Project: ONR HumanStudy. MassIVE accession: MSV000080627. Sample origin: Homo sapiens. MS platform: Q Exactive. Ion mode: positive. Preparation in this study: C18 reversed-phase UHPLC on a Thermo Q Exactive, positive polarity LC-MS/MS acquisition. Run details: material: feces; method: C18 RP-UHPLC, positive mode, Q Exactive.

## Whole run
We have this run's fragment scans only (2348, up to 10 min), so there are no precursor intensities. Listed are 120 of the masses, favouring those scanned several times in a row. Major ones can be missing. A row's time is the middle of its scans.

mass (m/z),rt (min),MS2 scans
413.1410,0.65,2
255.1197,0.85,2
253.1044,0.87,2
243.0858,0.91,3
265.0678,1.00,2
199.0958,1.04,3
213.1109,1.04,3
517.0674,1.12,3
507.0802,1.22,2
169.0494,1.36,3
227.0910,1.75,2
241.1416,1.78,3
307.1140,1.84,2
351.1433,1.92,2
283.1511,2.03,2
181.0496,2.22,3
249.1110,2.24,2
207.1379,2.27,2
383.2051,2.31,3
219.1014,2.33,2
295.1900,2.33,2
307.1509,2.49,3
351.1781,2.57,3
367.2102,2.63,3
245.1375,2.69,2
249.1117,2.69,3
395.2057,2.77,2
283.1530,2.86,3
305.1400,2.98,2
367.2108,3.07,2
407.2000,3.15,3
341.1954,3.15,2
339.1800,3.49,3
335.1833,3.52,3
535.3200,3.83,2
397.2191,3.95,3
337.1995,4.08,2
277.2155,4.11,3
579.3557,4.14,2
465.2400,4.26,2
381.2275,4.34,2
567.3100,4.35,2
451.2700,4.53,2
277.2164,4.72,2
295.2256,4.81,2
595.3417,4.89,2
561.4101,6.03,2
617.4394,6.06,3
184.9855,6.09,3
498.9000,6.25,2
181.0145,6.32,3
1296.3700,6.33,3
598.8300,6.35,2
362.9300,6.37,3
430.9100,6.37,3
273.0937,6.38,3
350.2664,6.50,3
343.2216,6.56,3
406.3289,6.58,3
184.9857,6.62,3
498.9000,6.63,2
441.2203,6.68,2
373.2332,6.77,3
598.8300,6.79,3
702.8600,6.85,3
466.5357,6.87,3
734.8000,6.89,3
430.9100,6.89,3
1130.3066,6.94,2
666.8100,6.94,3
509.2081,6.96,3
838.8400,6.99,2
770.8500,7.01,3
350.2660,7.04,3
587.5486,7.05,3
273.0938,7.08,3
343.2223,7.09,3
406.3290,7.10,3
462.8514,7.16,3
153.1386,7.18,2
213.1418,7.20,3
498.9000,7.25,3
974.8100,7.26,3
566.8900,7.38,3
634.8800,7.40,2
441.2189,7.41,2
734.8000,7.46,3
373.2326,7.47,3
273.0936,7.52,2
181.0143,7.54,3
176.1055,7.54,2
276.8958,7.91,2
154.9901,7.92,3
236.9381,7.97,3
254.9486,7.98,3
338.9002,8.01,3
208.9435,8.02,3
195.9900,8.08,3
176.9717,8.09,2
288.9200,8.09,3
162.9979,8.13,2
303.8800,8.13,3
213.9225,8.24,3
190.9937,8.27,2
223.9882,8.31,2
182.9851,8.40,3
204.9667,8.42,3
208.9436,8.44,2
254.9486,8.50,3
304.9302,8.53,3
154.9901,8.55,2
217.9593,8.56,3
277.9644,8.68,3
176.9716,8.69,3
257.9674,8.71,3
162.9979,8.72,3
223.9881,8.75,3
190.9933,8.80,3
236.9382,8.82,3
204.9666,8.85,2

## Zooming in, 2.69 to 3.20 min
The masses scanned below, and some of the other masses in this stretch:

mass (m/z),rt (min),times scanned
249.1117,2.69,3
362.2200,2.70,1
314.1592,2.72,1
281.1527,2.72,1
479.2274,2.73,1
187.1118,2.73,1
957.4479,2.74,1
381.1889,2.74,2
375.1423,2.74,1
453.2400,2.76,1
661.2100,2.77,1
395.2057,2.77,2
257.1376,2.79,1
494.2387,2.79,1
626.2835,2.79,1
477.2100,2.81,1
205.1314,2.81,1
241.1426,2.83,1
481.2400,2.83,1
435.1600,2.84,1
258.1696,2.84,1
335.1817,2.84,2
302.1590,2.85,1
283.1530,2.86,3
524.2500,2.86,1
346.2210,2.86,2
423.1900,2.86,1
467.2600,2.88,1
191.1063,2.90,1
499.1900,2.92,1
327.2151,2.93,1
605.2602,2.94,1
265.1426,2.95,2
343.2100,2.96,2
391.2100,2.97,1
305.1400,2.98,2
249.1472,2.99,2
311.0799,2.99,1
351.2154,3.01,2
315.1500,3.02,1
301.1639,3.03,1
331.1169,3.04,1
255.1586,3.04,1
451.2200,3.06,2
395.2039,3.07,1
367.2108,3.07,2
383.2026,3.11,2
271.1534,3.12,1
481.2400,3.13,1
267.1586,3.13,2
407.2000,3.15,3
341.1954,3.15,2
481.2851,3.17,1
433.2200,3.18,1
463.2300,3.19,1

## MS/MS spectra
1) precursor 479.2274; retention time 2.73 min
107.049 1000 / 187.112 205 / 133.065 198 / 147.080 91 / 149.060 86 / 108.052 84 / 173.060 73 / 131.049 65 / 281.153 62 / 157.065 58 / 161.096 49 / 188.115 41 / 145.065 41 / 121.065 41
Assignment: [M+H]+ of C25H34O9; a weak lead is OCC1OC(OC(CCc2ccc(O)cc2)CC(O)CCc2ccc(O)cc2)C(O)C(O)C1O or something close to it. Confidence 0.59.
Fragment ions: m/z 107.049 C7H7O+; m/z 121.065 C8H9O+; m/z 131.049 C9H7O+; m/z 133.065 C9H9O+; m/z 145.065 C10H9O+; m/z 147.080 C10H11O+; m/z 149.060 C9H9O2+; m/z 157.065 C11H9O+; m/z 161.096 C11H13O+; m/z 173.060 C11H9O2+; m/z 187.112 C13H15O+; m/z 281.153 C19H21O2+ loss of C6H14O7

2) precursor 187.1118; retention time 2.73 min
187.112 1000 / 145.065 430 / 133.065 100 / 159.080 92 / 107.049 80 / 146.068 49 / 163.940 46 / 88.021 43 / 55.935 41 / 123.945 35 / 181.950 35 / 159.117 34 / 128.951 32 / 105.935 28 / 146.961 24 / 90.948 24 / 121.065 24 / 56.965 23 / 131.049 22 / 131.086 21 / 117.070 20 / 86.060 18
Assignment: Composition C13H15O+; not identified further. Confidence 0.97.
Fragment ions: m/z 107.049 C7H7O+ loss of C6H8; m/z 117.070 C9H9+ loss of C4H6O; m/z 121.065 C8H9O+ loss of C5H6; m/z 131.049 C9H7O+ loss of C4H8; m/z 131.086 C10H11+ loss of C3H4O; m/z 133.065 C9H9O+ loss of C4H6; m/z 145.065 C10H9O+ loss of C3H6; m/z 159.080 C11H11O+ loss of C2H4; m/z 159.117 C12H15+ loss of CO; m/z 187.112 precursor

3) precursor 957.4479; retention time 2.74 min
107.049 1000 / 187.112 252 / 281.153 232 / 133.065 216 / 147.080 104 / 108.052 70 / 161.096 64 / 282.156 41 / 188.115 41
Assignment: Appears at about the same time as scan 1, and together they fit one molecule, C25H34O9, as [M+H]+ there and [2M+H]+ here. The ion is then C50H69O18+.
Fragment ions: m/z 107.049 C7H7O+; m/z 133.065 C9H9O+; m/z 147.080 C10H11O+; m/z 161.096 C11H13O+; m/z 187.112 C13H15O+; m/z 281.153 C19H21O2+

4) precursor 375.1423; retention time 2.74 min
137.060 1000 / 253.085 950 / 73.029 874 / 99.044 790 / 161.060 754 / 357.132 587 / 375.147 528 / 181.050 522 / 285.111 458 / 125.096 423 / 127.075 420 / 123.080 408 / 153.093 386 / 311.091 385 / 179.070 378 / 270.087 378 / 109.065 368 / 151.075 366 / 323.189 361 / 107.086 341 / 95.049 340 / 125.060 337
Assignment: Ion formula probably C20H23O7+. This ion alone may not settle the call. Confidence 0.62.
Fragment ions: m/z 73.029 C3H5O2+; m/z 95.049 C6H7O+; m/z 99.044 C5H7O2+; m/z 107.086 C8H11+; m/z 109.065 C7H9O+; m/z 125.060 C7H9O2+; m/z 127.075 C7H11O2+; m/z 137.060 C8H9O2+; m/z 151.075 C9H11O2+; m/z 161.060 C10H9O2+; m/z 179.070 C10H11O3+ loss of C10H12O4; m/z 181.050 C9H9O4+ loss of C11H14O3; m/z 253.085 C16H13O3+ loss of C4H10O4; m/z 285.111 C17H17O4+ loss of C3H6O3; m/z 311.091 C18H15O5+; m/z 357.132 C20H21O6+ loss of H2O; m/z 375.147 precursor

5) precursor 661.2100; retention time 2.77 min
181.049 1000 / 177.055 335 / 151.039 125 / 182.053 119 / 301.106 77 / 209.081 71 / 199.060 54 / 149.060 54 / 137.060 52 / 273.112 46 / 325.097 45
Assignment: Composition C32H37O15+; not identified further. Confidence 0.98.
Fragment ions: m/z 137.060 C8H9O2+; m/z 149.060 C9H9O2+; m/z 151.039 C8H7O3+; m/z 177.055 C10H9O3+; m/z 181.049 C9H9O4+; m/z 199.060 C9H11O5+; m/z 209.081 C11H13O4+; m/z 273.112 C16H17O4+; m/z 301.106 C17H17O5+

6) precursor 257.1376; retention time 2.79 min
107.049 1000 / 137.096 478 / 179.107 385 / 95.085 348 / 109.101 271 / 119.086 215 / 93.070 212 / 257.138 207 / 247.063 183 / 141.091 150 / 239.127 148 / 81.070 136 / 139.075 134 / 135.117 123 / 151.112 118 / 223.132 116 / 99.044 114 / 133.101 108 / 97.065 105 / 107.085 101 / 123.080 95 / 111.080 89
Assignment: Ion C13H21O5+, likely [M+H]+ of C13H20O5; structure open. Confidence 0.88.
Fragment ions: m/z 81.070 C6H9+ loss of C7H12O5; m/z 93.070 C7H9+ loss of C6H12O5; m/z 95.085 C7H11+ loss of C6H10O5; m/z 97.065 C6H9O+ loss of C7H12O4; m/z 99.044 C5H7O2+ loss of C8H14O3; m/z 107.049 C7H7O+ loss of C6H14O4; m/z 107.085 C8H11+ loss of C5H10O5; m/z 109.101 C8H13+ loss of C5H8O5; m/z 111.080 C7H11O+ loss of C6H10O4; m/z 119.086 C9H11+ loss of C4H10O5; m/z 133.101 C10H13+ loss of C3H8O5; m/z 135.117 C10H15+ loss of C3H6O5; m/z 137.096 C9H13O+ loss of C4H8O4; m/z 139.075 C8H11O2+ loss of C5H10O3; m/z 141.091 C8H13O2+ loss of C5H8O3; m/z 151.112 C10H15O+ loss of C3H6O4; m/z 179.107 C11H15O2+ loss of C2H6O3; m/z 239.127 C13H19O4+ loss of H2O; m/z 257.138 precursor
Ranked candidates for C13H20O5 [M+H]+: CC1CC(C)(C2OC(=O)C(C)C(O)C2C)OC1=O (0.11); none of these (0.89)

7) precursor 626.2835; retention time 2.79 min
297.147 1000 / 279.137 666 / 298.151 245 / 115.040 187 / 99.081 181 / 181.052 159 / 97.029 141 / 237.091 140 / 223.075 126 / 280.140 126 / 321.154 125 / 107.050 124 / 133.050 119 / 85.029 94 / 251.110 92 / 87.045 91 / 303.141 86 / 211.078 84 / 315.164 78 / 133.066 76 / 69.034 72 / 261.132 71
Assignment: Ion C30H44NO13+, likely [M+NH4]+ of C30H40O13; structure open. Confidence 0.98.
Fragment ions: m/z 69.034 C4H5O+; m/z 85.029 C4H5O2+; m/z 87.045 C4H7O2+; m/z 97.029 C5H5O2+; m/z 99.081 C6H11O+; m/z 107.050 C7H7O+; m/z 115.040 C5H7O3+; m/z 133.050 C5H9O4+; m/z 133.066 C9H9O+; m/z 223.075 C15H11O2+; m/z 237.091 C16H13O2+; m/z 261.132 C12H21O6+; m/z 279.137 C19H19O2+; m/z 297.147 C19H21O3+; m/z 315.164 C12H27O9+; m/z 321.154 C14H25O8+

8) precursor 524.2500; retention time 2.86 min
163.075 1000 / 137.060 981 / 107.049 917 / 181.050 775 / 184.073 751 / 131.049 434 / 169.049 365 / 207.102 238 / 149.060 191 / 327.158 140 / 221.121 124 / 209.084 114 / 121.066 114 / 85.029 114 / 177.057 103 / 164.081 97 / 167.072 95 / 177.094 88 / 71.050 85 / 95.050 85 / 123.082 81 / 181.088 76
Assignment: Small ions: 85.029 C4H5O2+. Candidate ion formulas, none certain: C26H38NO10+, score 0.25. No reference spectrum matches.

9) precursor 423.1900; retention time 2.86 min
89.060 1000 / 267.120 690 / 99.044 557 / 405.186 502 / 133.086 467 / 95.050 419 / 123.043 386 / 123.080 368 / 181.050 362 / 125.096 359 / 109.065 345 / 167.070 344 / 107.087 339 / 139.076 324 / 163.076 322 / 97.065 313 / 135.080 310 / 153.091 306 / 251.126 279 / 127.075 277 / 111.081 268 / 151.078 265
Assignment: Small ions: 107.087 C8H11+, 89.060 C4H9O2+. Candidate ion formulas, none certain: C24H27N2O5+, score 0.13. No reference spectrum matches.

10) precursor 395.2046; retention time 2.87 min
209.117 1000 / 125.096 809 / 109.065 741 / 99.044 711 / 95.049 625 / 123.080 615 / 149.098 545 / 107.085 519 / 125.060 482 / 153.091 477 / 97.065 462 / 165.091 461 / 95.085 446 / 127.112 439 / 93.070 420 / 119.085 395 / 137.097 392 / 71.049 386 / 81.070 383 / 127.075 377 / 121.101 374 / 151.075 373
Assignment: Candidate ion formulas, none certain: C21H31O7+, score 0.70. The first would be C21H30O7 as [M+H]+. If C21H31O7+: assigned ions: 209.117 C12H17O3+, 165.091 C10H13O2+, 153.091 C9H13O2+, 151.075 C9H11O2+, 137.097 C9H13O+, 127.112 C8H15O+, 127.075 C7H11O2+, 125.060 C7H9O2+, 119.085 C9H11+, 109.065 C7H9O+, 107.085 C8H11+, 99.044 C5H7O2+, 97.065 C6H9O+, 95.085 C7H11+, 95.049 C6H7O+, 93.070 C7H9+, 81.070 C6H9+, 71.049 C4H7O+. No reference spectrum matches. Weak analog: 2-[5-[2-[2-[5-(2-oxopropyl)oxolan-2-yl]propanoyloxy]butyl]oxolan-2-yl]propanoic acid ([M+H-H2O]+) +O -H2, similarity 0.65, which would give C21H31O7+.

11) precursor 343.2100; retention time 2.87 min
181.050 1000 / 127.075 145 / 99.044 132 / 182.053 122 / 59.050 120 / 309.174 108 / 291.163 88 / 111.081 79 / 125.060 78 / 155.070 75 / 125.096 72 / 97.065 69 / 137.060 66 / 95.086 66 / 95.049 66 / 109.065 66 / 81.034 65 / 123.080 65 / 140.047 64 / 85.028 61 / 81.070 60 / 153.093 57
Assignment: Ion C18H31O6+, likely [M+H]+ of C18H30O6; structure open. A better scan would help confirm this. Confidence 0.73.
Fragment ions: m/z 59.050 C3H7O+; m/z 81.034 C5H5O+; m/z 81.070 C6H9+; m/z 85.028 C4H5O2+; m/z 95.049 C6H7O+; m/z 95.086 C7H11+; m/z 97.065 C6H9O+; m/z 99.044 C5H7O2+; m/z 109.065 C7H9O+; m/z 111.081 C7H11O+; m/z 125.060 C7H9O2+; m/z 127.075 C7H11O2+; m/z 137.060 C8H9O2+; m/z 155.070 C8H11O3+ loss of C10H20O3; m/z 181.050 C9H9O4+

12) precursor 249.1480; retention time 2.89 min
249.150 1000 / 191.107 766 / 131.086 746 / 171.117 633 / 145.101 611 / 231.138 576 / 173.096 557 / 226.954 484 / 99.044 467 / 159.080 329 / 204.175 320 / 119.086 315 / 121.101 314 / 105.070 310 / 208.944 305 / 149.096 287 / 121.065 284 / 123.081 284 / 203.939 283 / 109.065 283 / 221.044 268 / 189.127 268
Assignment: Composition C15H21O3+; not identified further. A better scan would help confirm this. Confidence 0.93.
Fragment ions: m/z 99.044 C5H7O2+ loss of C10H14O; m/z 105.070 C8H9+ loss of C7H12O3; m/z 109.065 C7H9O+ loss of C8H12O2; m/z 119.086 C9H11+ loss of C6H10O3; m/z 121.065 C8H9O+ loss of C7H12O2; m/z 131.086 C10H11+ loss of C5H10O3; m/z 145.101 C11H13+ loss of C4H8O3; m/z 149.096 C10H13O+ loss of C5H8O2; m/z 159.080 C11H11O+ loss of C4H10O2; m/z 171.117 C13H15+ loss of C2H6O3; m/z 173.096 C12H13O+ loss of C3H8O2; m/z 189.127 C13H17O+ loss of C2H4O2; m/z 191.107 C12H15O2+ loss of C3H6O; m/z 231.138 C15H19O2+ loss of H2O; m/z 249.150 precursor

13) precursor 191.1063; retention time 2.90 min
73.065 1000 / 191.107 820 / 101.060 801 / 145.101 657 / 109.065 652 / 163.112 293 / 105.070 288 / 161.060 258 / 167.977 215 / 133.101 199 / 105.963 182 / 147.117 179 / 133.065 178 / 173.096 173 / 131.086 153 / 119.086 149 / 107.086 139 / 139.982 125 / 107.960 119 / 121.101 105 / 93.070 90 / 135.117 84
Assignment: Composition C12H15O2+; not identified further. Confidence 1.00.
Fragment ions: m/z 73.065 C4H9O+ loss of C8H6O; m/z 93.070 C7H9+ loss of C5H6O2; m/z 101.060 C5H9O2+ loss of C7H6; m/z 105.070 C8H9+ loss of C4H6O2; m/z 107.086 C8H11+ loss of C4H4O2; m/z 109.065 C7H9O+ loss of C5H6O; m/z 119.086 C9H11+ loss of C3H4O2; m/z 131.086 C10H11+ loss of C2H4O2; m/z 133.065 C9H9O+ loss of C3H6O; m/z 133.101 C10H13+ loss of C2H2O2; m/z 135.117 C10H15+ loss of C2O2; m/z 145.101 C11H13+ loss of CH2O2; m/z 147.117 C11H15+ loss of CO2; m/z 161.060 C10H9O2+ loss of C2H6; m/z 163.112 C11H15O+ loss of CO; m/z 173.096 C12H13O+ loss of H2O; m/z 191.107 precursor

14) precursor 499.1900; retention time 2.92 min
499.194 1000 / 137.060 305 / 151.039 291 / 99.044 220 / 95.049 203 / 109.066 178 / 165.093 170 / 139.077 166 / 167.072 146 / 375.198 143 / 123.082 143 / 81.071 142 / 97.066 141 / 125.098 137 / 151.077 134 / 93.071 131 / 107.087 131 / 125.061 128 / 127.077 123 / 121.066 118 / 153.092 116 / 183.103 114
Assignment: Ion formula probably C25H32NaO9+. This ion alone may not settle the call. Confidence 0.72.
Fragment ions: m/z 81.071 C6H9+; m/z 93.071 C7H9+; m/z 95.049 C6H7O+; m/z 97.066 C6H9O+; m/z 99.044 C5H7O2+; m/z 107.087 C8H11+; m/z 109.066 C7H9O+; m/z 121.066 C8H9O+; m/z 125.061 C7H9O2+; m/z 127.077 C7H11O2+; m/z 137.060 C8H9O2+; m/z 139.077 C8H11O2+; m/z 151.039 C8H7O3+; m/z 151.077 C9H11O2+; m/z 153.092 C9H13O2+; m/z 167.072 C9H11O3+; m/z 499.194 precursor

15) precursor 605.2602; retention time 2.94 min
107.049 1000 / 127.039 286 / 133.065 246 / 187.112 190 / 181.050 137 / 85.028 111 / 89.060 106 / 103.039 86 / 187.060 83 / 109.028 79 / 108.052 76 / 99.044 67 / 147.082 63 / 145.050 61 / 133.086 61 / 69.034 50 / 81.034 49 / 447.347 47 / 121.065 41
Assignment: Ion formula probably C31H41O12+. Confidence 0.87.
Fragment ions: m/z 69.034 C4H5O+; m/z 81.034 C5H5O+; m/z 85.028 C4H5O2+; m/z 89.060 C4H9O2+; m/z 99.044 C5H7O2+; m/z 103.039 C4H7O3+; m/z 107.049 C7H7O+; m/z 109.028 C6H5O2+; m/z 121.065 C8H9O+; m/z 127.039 C6H7O3+; m/z 133.065 C9H9O+; m/z 133.086 C6H13O3+; m/z 145.050 C6H9O4+; m/z 181.050 C9H9O4+; m/z 187.060 C8H11O5+; m/z 187.112 C13H15O+

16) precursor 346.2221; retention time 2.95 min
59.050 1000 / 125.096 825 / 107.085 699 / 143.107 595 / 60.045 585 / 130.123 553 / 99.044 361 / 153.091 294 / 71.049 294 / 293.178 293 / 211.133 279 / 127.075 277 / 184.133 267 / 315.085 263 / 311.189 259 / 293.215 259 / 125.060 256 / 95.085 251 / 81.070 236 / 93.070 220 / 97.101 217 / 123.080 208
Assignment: Ion formula probably C17H32NO6+. Confidence 0.81.
Fragment ions: m/z 59.050 C3H7O+; m/z 71.049 C4H7O+; m/z 81.070 C6H9+; m/z 93.070 C7H9+; m/z 95.085 C7H11+; m/z 97.101 C7H13+; m/z 99.044 C5H7O2+; m/z 107.085 C8H11+; m/z 125.060 C7H9O2+; m/z 127.075 C7H11O2+; m/z 143.107 C8H15O2+; m/z 153.091 C9H13O2+ loss of C8H19NO4; m/z 184.133 C10H18NO2+ loss of C7H14O4; m/z 211.133 C12H19O3+ loss of C5H13NO3

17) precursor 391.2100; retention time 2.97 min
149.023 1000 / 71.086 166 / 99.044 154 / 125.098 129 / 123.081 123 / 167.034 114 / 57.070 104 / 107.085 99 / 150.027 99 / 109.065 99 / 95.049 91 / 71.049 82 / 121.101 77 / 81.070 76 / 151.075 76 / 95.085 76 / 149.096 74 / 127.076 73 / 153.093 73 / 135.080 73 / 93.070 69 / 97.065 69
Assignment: Small ions: 81.070 C6H9+, 71.086 C5H11+, 57.070 C4H9+. Candidate ion formulas, none certain: C22H31O6+, score 0.37. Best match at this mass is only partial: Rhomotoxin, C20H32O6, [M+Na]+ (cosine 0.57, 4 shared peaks).

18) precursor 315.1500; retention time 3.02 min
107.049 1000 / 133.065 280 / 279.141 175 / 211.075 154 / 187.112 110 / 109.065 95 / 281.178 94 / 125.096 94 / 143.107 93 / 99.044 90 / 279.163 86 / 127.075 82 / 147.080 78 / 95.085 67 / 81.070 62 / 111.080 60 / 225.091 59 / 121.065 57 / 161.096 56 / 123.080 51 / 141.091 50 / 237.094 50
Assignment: Small ions: 81.070 C6H9+. Candidate ion formulas, none certain: C19H24O2P+, score 0.23. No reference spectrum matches.

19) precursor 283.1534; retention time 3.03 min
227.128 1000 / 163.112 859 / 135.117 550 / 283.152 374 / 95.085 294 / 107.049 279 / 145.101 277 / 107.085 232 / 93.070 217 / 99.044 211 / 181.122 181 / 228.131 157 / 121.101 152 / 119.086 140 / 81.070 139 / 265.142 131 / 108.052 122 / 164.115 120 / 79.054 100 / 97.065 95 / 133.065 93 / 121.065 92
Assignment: Ion C15H23O5+, likely [M+H]+ of C15H22O5; structure open. Confidence 0.78.
Fragment ions: m/z 79.054 C6H7+; m/z 81.070 C6H9+; m/z 93.070 C7H9+ loss of C8H14O5; m/z 95.085 C7H11+ loss of C8H12O5; m/z 97.065 C6H9O+ loss of C9H14O4; m/z 99.044 C5H7O2+ loss of C10H16O3; m/z 107.049 C7H7O+ loss of C8H16O4; m/z 107.085 C8H11+ loss of C7H12O5; m/z 119.086 C9H11+ loss of C6H12O5; m/z 121.065 C8H9O+ loss of C7H14O4; m/z 133.065 C9H9O+ loss of C6H14O4; m/z 135.117 C10H15+ loss of C5H8O5; m/z 145.101 C11H13+ loss of C4H10O5; m/z 163.112 C11H15O+ loss of C4H8O4; m/z 181.122 C11H17O2+ loss of C4H6O3; m/z 227.128 C12H19O4+ loss of C3H4O; m/z 265.142 C15H21O4+ loss of H2O; m/z 283.152 precursor

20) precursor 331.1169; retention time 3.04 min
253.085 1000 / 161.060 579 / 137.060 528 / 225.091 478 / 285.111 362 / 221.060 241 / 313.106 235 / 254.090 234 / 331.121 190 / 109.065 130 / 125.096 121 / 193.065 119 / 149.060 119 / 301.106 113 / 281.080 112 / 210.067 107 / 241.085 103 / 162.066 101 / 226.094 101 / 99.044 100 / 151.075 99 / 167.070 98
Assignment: Ion C18H19O6+, likely [M+H]+ of C18H18O6; structure open. Confidence 0.97.
Fragment ions: m/z 99.044 C5H7O2+; m/z 109.065 C7H9O+; m/z 137.060 C8H9O2+ loss of C10H10O4; m/z 149.060 C9H9O2+ loss of C9H10O4; m/z 151.075 C9H11O2+ loss of C9H8O4; m/z 161.060 C10H9O2+ loss of C8H10O4; m/z 167.070 C9H11O3+ loss of C9H8O3; m/z 193.065 C14H9O+ loss of C4H10O5; m/z 221.060 C15H9O2+; m/z 225.091 C15H13O2+ loss of C3H6O4; m/z 241.085 C15H13O3+ loss of C3H6O3; m/z 253.085 C16H13O3+ loss of C2H6O3; m/z 281.080 C17H13O4+; m/z 285.111 C17H17O4+ loss of CH2O2; m/z 301.106 C17H17O5+ loss of CH2O; m/z 313.106 C18H17O5+ loss of H2O; m/z 331.121 precursor
Ranked candidates for C18H18O6 [M+H]+: Ficusal, COc1cc(C2Oc3c(OC)cc(C=O)cc3C2CO)ccc1O (0.34); COc1cc(O)cc(C2Oc3c(OC)cc(C=O)cc3C2CO)c1 (0.05); 3,4-bis(4-hydroxy-3-methoxyphenyl)oxolan-2-one, COc1cc(C2COC(=O)C2c2ccc(O)c(OC)c2)ccc1O (0.05); none of these (0.56)

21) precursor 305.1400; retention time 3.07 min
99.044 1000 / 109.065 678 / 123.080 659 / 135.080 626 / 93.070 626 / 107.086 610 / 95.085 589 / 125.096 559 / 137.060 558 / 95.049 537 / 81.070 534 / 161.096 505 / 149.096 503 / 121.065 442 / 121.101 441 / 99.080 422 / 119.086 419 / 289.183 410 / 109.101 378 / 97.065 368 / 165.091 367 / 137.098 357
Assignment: Small ions: 119.086 C9H11+. Candidate ion formulas, none certain: C18H17N4O+, score 0.25; C17H21O5+, score 0.11. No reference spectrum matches.

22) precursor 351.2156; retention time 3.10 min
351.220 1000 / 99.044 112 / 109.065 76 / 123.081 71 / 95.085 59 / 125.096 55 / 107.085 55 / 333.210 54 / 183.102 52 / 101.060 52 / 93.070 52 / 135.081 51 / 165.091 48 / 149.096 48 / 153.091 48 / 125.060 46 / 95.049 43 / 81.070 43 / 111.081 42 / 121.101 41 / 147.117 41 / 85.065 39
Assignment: Ion C20H31O5+, likely [M+H]+ of C20H30O5; structure open. Confidence 0.79.
Fragment ions: m/z 81.070 C6H9+; m/z 85.065 C5H9O+; m/z 93.070 C7H9+; m/z 95.049 C6H7O+; m/z 95.085 C7H11+; m/z 99.044 C5H7O2+; m/z 101.060 C5H9O2+; m/z 107.085 C8H11+; m/z 109.065 C7H9O+; m/z 111.081 C7H11O+; m/z 125.060 C7H9O2+; m/z 147.117 C11H15+; m/z 149.096 C10H13O+; m/z 153.091 C9H13O2+ loss of C11H18O3; m/z 165.091 C10H13O2+ loss of C10H18O3; m/z 183.102 C10H15O3+ loss of C10H16O2; m/z 351.220 precursor

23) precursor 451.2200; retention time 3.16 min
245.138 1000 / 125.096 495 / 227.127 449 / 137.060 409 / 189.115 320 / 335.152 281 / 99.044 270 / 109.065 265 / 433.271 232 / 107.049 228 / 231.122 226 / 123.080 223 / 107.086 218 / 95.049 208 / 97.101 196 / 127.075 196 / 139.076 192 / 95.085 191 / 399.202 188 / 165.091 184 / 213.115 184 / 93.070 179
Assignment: Small ions: 97.101 C7H13+. Candidate ion formulas, none certain: C20H35O11+, score 0.10. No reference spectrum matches.

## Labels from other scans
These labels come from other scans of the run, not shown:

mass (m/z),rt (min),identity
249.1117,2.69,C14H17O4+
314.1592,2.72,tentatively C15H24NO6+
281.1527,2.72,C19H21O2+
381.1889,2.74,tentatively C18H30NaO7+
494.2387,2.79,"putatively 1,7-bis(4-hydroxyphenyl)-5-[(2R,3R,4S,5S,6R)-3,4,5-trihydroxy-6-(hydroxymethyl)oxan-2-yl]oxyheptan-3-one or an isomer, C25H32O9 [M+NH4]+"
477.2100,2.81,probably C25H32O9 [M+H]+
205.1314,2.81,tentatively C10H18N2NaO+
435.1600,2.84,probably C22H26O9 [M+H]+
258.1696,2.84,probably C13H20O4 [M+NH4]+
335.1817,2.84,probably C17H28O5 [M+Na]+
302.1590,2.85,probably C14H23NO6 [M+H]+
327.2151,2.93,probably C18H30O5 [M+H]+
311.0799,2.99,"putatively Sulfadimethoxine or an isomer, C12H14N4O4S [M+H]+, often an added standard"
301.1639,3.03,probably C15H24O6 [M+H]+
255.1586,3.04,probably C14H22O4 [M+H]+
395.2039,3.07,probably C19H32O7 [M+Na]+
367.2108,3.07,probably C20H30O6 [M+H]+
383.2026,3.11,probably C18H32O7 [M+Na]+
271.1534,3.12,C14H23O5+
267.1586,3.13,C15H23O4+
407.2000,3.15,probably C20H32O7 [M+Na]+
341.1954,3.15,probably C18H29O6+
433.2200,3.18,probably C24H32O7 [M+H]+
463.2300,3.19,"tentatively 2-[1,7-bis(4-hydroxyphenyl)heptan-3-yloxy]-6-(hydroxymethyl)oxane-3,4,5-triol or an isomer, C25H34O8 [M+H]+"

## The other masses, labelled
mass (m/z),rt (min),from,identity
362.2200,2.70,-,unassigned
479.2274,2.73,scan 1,"tentatively OCC1OC(OC(CCc2ccc(O)cc2)CC(O)CCc2ccc(O)cc2)C(O)C(O)C1O or an isomer, C25H34O9 [M+H]+"
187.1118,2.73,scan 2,C13H15O+
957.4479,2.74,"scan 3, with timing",probably [2M+H]+ of the molecule that gives 479.2274 (C25H34O9)
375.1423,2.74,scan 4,tentatively C20H23O7+
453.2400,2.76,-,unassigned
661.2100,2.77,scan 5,C32H37O15+
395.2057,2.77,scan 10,unassigned
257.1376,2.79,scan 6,probably C13H20O5 [M+H]+
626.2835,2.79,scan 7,probably C30H40O13 [M+NH4]+
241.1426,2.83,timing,probably [M+H]+ of the molecule that gives 258.1696 (C13H20O4)
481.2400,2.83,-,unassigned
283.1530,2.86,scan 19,probably C15H22O5 [M+H]+
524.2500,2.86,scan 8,unassigned
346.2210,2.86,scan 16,tentatively C17H32NO6+
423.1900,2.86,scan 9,unassigned
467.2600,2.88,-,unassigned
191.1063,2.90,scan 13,C12H15O2+
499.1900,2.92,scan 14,tentatively C25H32NaO9+
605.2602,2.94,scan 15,tentatively C31H41O12+
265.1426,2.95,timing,probably [M+H-2H2O]+ of the molecule that gives 301.1639 (C15H24O6)
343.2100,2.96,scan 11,probably C18H30O6 [M+H]+
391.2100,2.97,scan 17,unassigned
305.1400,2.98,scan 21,unassigned
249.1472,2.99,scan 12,probably C15H21O3+
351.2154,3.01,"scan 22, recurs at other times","probably C20H30O5 [M+H]+ (perhaps background, or a peak's tail)"
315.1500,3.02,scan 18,unassigned
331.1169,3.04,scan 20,probably C18H18O6 [M+H]+
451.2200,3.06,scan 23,unassigned
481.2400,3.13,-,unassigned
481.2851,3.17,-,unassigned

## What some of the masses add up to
- At 2.73 min, 2 masses probably come from one molecule, tentatively OCC1OC(OC(CCc2ccc(O)cc2)CC(O)CCc2ccc(O)cc2)C(O)C(O)C1O or an isomer (C25H34O9): 479.2274 [M+H]+ and 957.4479 [2M+H]+.
- At 2.84 min, 2 masses probably come from one molecule, C13H20O4: 258.1696 [M+NH4]+ and 241.1426 [M+H]+.
- At 3.03 min, 2 masses probably come from one molecule, C15H24O6: 301.1639 [M+H]+ and 265.1426 [M+H-2H2O]+.